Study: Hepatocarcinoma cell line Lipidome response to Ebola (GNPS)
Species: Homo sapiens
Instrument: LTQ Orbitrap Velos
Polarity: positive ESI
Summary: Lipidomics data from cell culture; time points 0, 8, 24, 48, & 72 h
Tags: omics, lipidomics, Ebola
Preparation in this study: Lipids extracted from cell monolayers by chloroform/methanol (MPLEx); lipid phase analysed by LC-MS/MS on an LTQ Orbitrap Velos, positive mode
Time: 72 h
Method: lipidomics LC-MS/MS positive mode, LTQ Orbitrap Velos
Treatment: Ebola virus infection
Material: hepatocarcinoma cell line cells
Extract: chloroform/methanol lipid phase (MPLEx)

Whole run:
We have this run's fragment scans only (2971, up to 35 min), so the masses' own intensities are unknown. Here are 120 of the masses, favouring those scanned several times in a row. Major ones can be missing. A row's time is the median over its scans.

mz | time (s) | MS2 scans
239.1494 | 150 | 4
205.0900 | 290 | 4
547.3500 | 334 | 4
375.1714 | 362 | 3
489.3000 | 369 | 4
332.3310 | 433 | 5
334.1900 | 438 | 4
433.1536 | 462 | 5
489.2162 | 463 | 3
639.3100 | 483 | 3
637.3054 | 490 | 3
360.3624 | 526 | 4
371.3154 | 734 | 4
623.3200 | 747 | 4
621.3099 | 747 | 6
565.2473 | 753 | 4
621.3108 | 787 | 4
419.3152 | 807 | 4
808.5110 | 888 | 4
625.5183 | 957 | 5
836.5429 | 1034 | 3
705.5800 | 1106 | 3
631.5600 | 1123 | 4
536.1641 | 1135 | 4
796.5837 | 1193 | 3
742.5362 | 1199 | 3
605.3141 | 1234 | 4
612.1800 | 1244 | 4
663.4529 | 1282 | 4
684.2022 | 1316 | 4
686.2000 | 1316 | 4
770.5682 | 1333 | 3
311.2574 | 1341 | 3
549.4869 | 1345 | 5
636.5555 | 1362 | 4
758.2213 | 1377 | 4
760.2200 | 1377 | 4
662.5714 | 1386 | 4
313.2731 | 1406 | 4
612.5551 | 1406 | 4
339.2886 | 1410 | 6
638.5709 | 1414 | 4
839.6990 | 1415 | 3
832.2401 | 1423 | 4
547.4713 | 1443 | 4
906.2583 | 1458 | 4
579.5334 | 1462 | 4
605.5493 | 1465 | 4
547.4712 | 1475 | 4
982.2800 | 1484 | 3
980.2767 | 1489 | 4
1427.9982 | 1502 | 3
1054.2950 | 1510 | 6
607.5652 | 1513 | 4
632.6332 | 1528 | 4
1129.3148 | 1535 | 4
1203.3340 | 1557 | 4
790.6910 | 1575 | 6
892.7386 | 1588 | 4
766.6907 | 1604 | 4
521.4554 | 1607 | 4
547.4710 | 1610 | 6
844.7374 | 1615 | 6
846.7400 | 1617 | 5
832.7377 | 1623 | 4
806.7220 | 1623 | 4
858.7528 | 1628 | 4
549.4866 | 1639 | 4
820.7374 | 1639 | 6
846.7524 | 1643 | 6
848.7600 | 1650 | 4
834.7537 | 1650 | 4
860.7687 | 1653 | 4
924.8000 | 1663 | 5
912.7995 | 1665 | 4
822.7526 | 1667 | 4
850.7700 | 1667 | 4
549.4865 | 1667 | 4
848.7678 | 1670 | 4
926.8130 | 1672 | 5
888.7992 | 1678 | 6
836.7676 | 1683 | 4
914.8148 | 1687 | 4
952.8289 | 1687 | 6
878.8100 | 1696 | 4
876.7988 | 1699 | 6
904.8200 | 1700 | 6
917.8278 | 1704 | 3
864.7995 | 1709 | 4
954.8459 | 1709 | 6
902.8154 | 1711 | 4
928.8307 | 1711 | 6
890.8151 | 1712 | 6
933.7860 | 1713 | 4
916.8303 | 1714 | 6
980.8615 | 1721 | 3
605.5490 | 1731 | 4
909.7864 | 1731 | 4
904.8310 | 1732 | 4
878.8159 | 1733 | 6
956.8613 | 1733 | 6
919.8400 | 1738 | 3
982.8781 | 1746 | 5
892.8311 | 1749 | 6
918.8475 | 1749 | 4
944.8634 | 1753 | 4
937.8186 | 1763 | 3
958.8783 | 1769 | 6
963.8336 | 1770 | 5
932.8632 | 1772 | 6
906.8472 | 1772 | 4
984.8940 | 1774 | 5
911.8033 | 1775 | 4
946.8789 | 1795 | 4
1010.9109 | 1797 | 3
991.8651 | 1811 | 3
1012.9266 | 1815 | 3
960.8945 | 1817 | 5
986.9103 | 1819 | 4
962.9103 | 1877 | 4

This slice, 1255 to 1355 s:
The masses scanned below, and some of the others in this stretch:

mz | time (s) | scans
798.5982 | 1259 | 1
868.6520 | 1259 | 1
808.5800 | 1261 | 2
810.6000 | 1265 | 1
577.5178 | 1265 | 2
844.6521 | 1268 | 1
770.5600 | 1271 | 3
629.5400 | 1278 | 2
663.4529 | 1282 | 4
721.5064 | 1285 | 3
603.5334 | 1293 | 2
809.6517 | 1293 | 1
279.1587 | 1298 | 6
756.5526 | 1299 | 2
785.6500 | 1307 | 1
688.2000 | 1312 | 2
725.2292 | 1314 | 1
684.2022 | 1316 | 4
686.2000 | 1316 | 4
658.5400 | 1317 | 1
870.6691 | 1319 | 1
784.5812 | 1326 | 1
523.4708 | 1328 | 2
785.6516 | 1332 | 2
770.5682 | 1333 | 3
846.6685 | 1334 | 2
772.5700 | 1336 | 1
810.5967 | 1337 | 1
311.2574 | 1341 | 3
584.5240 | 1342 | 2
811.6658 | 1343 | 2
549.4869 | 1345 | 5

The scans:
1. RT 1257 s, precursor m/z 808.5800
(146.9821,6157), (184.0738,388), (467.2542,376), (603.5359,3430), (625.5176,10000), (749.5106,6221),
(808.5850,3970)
Ion formula probably C44H84NNaO8P+. Confidence 0.64. Likely class: Glycerophospholipids.
Peak assignments: 808.5850 = precursor | 749.5106 = C41H75NaO8P+ (loss of C3H9N) | 603.5359 = C39H71O4+ | 146.9821 = C2H5NaO4P+

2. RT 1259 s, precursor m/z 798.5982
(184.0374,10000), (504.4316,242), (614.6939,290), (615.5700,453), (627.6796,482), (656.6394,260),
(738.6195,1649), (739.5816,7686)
Ion formula probably C45H85NO8P+.
Peak assignments: 615.5700 = C41H75O3+ | 184.0374 = C4H11NO5P+

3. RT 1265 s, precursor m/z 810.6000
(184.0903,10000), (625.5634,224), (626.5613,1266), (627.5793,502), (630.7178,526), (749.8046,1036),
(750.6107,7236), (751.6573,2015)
Ion formula probably C46H85NO8P+.

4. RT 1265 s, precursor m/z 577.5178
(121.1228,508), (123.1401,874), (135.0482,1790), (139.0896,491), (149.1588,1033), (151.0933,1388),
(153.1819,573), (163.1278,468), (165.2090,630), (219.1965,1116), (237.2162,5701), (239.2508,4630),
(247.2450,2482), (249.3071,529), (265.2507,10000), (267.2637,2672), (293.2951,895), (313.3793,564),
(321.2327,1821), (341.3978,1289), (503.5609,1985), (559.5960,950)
Ion formula probably C37H69O4+.

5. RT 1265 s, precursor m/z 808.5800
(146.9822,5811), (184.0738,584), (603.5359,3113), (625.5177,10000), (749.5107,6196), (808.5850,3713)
Ion formula probably C44H84NNaO8P+. Confidence 0.64. Likely class: Glycerophospholipids.
Peak assignments: 808.5850 = precursor | 749.5107 = C41H75NaO8P+ (loss of C3H9N) | 603.5359 = C39H71O4+ | 146.9822 = C2H5NaO4P+

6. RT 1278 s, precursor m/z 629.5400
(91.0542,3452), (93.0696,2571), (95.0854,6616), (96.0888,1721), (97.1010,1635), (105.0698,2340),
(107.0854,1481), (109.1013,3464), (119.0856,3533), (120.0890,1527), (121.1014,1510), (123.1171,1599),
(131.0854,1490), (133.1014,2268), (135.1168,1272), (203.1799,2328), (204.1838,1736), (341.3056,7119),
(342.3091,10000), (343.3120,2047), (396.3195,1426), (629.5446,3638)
Ion formula probably C41H71O4+. Confidence 0.85. Likely class: Glycerolipids. The selected precursor is its M+2 isotope peak.

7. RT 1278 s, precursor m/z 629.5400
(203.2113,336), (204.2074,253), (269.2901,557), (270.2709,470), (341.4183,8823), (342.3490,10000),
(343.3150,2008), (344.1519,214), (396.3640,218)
Ion formula probably C41H71O4+. The selected precursor is its M+2 isotope peak.

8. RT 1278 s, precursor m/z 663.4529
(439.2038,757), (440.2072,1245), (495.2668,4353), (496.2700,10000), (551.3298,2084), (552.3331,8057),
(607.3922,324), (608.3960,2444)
[M+H]+ of C42H63O4P, probably Tris(2,4-di-tert-butylphenyl)phosphate, CC(C)(C)c1ccc(OP(=O)(Oc2ccc(C(C)(C)C)cc2C(C)(C)C)Oc2ccc(C(C)(C)C)cc2C(C)(C)C)c(C(C)(C)C)c1.

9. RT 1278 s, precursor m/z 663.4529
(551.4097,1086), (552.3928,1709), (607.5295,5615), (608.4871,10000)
Ion formula C42H64O4P+; adduct and structure open. This scan alone may not settle the call. Much of the strong signal is not assigned to this ion.

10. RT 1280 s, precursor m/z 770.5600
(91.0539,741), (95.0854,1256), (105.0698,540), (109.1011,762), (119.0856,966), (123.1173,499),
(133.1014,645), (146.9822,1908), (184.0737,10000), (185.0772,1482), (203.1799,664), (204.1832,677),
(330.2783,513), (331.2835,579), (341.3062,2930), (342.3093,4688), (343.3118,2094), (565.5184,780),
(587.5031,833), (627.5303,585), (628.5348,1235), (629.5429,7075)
Neutral losses: C2H8NO4P to 629.5429. Fragments with one fitting formula: 133.1014 C10H13+, 119.0856 C9H11+, 109.1011 C8H13+, 105.0698 C8H9+, 95.0854 C7H11+, 91.0539 C7H7+.

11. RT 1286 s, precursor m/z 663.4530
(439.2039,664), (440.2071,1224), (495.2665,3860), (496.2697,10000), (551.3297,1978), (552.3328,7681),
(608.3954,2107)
[M+H]+ of C42H63O4P, probably Tris(2,4-di-tert-butylphenyl)phosphate, CC(C)(C)c1ccc(OP(=O)(Oc2ccc(C(C)(C)C)cc2C(C)(C)C)Oc2ccc(C(C)(C)C)cc2C(C)(C)C)c(C(C)(C)C)c1.

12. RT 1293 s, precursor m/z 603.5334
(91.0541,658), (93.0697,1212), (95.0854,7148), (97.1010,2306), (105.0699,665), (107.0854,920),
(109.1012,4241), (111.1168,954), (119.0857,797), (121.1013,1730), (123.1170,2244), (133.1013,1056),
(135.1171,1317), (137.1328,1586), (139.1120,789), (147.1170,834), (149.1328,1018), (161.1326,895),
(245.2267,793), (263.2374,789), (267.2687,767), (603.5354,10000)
C39H71O4+; most likely C39H72O5 as [M+H-H2O]+. No structure assigned. Confidence 0.92. Likely class: Glycerolipids.
Peak assignments: 603.5354 = precursor | 267.2687 = C18H35O+ | 263.2374 = C18H31O+ | 245.2267 = C18H29+ | 161.1326 = C12H17+ | 149.1328 = C11H17+ | 147.1170 = C11H15+ | 139.1120 = C9H15O+ | 137.1328 = C10H17+ | 135.1171 = C10H15+ | 133.1013 = C10H13+ | 123.1170 = C9H15+ | 121.1013 = C9H13+ | 119.0857 = C9H11+ | 111.1168 = C8H15+ | 109.1012 = C8H13+ | 107.0854 = C8H11+ | 105.0699 = C8H9+ | 97.1010 = C7H13+ | 95.0854 = C7H11+ | 93.0697 = C7H9+ | 91.0541 = C7H7+

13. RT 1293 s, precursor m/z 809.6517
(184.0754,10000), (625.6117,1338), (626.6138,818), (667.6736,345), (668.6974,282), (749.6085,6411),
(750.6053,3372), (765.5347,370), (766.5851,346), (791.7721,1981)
Likely the lipid SM 42:4;O2 (C47H89N2O6P, [M+H]+). Confidence 0.83.
Peak assignments: 750.6053 = C44H83N2O5P+• | 749.6085 = C45H84NO5P+• | 184.0754 = C12H10NO+

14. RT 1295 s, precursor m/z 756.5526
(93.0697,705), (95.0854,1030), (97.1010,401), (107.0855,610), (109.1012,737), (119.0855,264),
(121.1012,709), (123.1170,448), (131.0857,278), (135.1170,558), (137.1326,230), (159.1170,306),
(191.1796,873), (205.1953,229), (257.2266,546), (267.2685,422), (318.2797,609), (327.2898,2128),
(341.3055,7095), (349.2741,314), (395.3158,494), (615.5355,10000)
Fragments are those of a phosphatidylethanolamine. Mass fits PE 37:3, C42H78NO8P, as [M+H]+. Sum composition; the individual chains are not resolved.
Peak assignments: 615.5355 = C40H71O4+ | 395.3158 = C24H43O4+ | 341.3055 = C21H41O3+ | 327.2898 = C20H39O3+ | 318.2797 = C21H36NO+ | 267.2685 = C18H35O+ | 257.2266 = C19H29+ | 191.1796 = C14H23+ | 135.1170 = C10H15+ | 123.1170 = C9H15+ | 121.1012 = C9H13+ | 109.1012 = C8H13+ | 107.0855 = C8H11+ | 97.1010 = C7H13+ | 95.0854 = C7H11+ | 93.0697 = C7H9+

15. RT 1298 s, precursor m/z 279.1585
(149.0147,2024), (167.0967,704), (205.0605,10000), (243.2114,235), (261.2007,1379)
Ion formula probably C16H23O4+. This scan alone may not settle the call. Much of the strong signal is not assigned to this ion.

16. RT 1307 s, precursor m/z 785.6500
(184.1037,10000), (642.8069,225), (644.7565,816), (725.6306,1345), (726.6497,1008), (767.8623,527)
Ion formula probably C45H90N2O6P+. This scan alone may not settle the call. Much of the strong signal is not assigned to this ion.

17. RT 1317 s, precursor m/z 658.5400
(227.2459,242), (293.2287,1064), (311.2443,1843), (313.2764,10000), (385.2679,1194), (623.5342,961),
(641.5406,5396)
Ion formula C41H72NO5+; adduct and structure open. Confidence 0.99. Likely class: Glycerolipids.
Peak assignments: 641.5406 = C41H71NO4+• | 313.2764 = C22H35N+•

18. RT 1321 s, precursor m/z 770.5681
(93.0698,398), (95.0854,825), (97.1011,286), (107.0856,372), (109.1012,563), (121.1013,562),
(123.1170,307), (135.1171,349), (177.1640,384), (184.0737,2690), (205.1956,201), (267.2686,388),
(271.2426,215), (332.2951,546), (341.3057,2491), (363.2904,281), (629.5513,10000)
Ion formula C43H81NO8P+; adduct and structure open. Confidence 1.00. Likely class: Glycerophospholipids.
Peak assignments: 629.5513 = C41H73O4+ | 341.3057 = C21H41O3+ | 332.2951 = C22H38NO+ | 184.0737 = C5H15NO4P+ | 121.1013 = C9H13+ | 109.1012 = C8H13+ | 95.0854 = C7H11+

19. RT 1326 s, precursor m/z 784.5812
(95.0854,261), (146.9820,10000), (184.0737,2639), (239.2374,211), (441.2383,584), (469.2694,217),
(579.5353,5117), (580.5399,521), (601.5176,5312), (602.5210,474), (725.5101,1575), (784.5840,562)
Ion formula probably C42H84NNaO8P+. Confidence 0.63. Likely class: Glycerophospholipids.
Peak assignments: 784.5840 = precursor | 725.5101 = C39H75NaO8P+ (loss of C3H9N) | 579.5353 = C37H71O4+ | 441.2383 = C21H39NaO6P+ | 146.9820 = C2H5NaO4P+

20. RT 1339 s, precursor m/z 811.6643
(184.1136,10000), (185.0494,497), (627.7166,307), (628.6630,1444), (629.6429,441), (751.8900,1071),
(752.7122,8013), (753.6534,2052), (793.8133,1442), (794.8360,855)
Ion formula probably C47H92N2O6P+. This scan alone may not settle the call.

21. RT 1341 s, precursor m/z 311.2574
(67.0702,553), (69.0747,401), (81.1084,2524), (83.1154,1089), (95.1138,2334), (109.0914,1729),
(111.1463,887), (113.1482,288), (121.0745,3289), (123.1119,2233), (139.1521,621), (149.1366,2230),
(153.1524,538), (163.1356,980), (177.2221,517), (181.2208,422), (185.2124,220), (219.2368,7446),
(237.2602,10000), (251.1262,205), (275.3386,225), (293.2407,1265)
Ion formula probably C19H35O3+. This scan alone may not settle the call. Much of the strong signal is not assigned to this ion.

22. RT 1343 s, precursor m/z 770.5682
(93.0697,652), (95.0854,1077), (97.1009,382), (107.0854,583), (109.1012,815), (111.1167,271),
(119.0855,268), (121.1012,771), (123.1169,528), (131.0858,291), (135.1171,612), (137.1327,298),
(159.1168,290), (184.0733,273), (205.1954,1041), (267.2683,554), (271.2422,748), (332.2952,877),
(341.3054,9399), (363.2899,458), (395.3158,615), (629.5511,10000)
PE 38:3, C43H80NO8P, [M+H]+; phosphatidylethanolamine by its class-specific fragments.
Peak assignments: 629.5511 = C41H73O4+ | 395.3158 = C24H43O4+ | 363.2899 = C23H39O3+ | 341.3054 = C21H41O3+ | 332.2952 = C22H38NO+ | 271.2422 = C20H31+ | 267.2683 = C18H35O+ | 205.1954 = C15H25+ | 135.1171 = C10H15+ | 123.1169 = C9H15+ | 121.1012 = C9H13+ | 109.1012 = C8H13+ | 107.0854 = C8H11+ | 95.0854 = C7H11+ | 93.0697 = C7H9+

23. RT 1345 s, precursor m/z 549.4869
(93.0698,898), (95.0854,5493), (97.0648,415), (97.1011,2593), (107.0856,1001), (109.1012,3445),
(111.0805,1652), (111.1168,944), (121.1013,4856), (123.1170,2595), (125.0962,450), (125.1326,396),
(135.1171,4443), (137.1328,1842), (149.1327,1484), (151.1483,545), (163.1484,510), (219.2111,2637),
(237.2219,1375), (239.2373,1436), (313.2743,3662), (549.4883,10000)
Ion formula C35H65O4+; adduct and structure open. Confidence 0.99. Likely class: Glycerolipids.
Peak assignments: 549.4883 = precursor | 313.2743 = C19H37O3+ | 239.2373 = C16H31O+ | 237.2219 = C16H29O+ | 219.2111 = C16H27+ | 163.1484 = C12H19+ | 151.1483 = C11H19+ | 149.1327 = C11H17+ | 137.1328 = C10H17+ | 135.1171 = C10H15+ | 125.1326 = C9H17+ | 125.0962 = C8H13O+ | 123.1170 = C9H15+ | 121.1013 = C9H13+ | 111.1168 = C8H15+ | 111.0805 = C7H11O+ | 109.1012 = C8H13+ | 107.0856 = C8H11+ | 97.1011 = C7H13+ | 97.0648 = C6H9O+ | 95.0854 = C7H11+ | 93.0698 = C7H9+

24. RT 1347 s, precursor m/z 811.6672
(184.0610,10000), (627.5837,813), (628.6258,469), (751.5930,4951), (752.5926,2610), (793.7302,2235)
Ion formula probably C47H92N2O6P+.

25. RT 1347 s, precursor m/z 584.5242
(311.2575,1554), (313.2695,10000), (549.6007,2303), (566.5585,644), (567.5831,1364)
Ion formula C35H70NO5+; adduct and structure open. Much of the strong signal is not assigned to this ion.

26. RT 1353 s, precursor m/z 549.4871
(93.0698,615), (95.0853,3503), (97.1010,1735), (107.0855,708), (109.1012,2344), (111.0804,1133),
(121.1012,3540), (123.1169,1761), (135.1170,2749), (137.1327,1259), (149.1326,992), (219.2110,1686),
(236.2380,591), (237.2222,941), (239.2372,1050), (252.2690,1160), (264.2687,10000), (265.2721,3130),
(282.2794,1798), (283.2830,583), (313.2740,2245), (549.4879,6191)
Ion formula C35H65O4+; adduct and structure open. Confidence 0.99. Likely class: Glycerolipids.
Peak assignments: 549.4879 = precursor | 313.2740 = C19H37O3+ | 239.2372 = C16H31O+ | 237.2222 = C16H29O+ | 219.2110 = C16H27+ | 149.1326 = C11H17+ | 137.1327 = C10H17+ | 135.1170 = C10H15+ | 123.1169 = C9H15+ | 121.1012 = C9H13+ | 111.0804 = C7H11O+ | 109.1012 = C8H13+ | 107.0855 = C8H11+ | 97.1010 = C7H13+ | 95.0853 = C7H11+ | 93.0698 = C7H9+

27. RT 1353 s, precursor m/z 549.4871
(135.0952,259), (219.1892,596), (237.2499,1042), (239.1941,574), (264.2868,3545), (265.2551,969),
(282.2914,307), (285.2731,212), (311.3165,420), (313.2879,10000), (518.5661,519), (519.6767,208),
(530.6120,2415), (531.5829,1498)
Ion formula C35H65O4+; adduct and structure open. This scan alone may not settle the call. Much of the strong signal is not assigned to this ion.

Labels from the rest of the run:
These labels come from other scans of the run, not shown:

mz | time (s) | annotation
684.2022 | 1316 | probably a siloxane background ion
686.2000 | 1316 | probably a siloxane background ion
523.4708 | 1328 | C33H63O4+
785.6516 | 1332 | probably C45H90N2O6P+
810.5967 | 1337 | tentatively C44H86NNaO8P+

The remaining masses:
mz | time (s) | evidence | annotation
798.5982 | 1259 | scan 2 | tentatively C45H85NO8P+
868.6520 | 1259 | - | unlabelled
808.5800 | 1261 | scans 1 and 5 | tentatively C44H84NNaO8P+
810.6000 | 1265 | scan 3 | tentatively C46H85NO8P+
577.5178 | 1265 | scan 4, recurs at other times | tentatively C37H69O4+ (perhaps background, or a peak's tail)
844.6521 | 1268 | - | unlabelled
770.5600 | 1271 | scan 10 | unlabelled
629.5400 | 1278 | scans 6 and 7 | perhaps an isotope peak of C41H71O4+
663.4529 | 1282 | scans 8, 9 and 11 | likely Tris(2,4-di-tert-butylphenyl)phosphate, C42H63O4P [M+H]+, usually a lab contaminant
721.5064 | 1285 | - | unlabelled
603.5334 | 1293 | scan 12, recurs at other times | probably C39H72O5 [M+H-H2O]+ (perhaps background, or a peak's tail)
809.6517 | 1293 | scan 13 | likely SM 42:4;O2, C47H89N2O6P [M+H]+
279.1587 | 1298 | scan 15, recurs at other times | tentatively C16H23O4+ (the spectrum may be mixed) (perhaps background, or a peak's tail)
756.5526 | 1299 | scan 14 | PE 37:3, C42H78NO8P [M+H]+
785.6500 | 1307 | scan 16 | tentatively C45H90N2O6P+ (the spectrum may be mixed)
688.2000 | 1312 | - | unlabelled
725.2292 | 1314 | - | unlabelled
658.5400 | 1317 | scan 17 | C41H72NO5+
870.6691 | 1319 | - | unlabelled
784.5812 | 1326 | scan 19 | tentatively C42H84NNaO8P+
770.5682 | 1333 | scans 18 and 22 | PE 38:3, C43H80NO8P [M+H]+
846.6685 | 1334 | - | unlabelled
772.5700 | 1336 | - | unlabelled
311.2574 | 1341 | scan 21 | tentatively C19H35O3+ (the spectrum may be mixed)
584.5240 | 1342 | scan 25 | probably C35H70NO5+ (the spectrum may be mixed)
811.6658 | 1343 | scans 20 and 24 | tentatively C47H92N2O6P+
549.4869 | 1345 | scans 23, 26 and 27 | C35H65O4+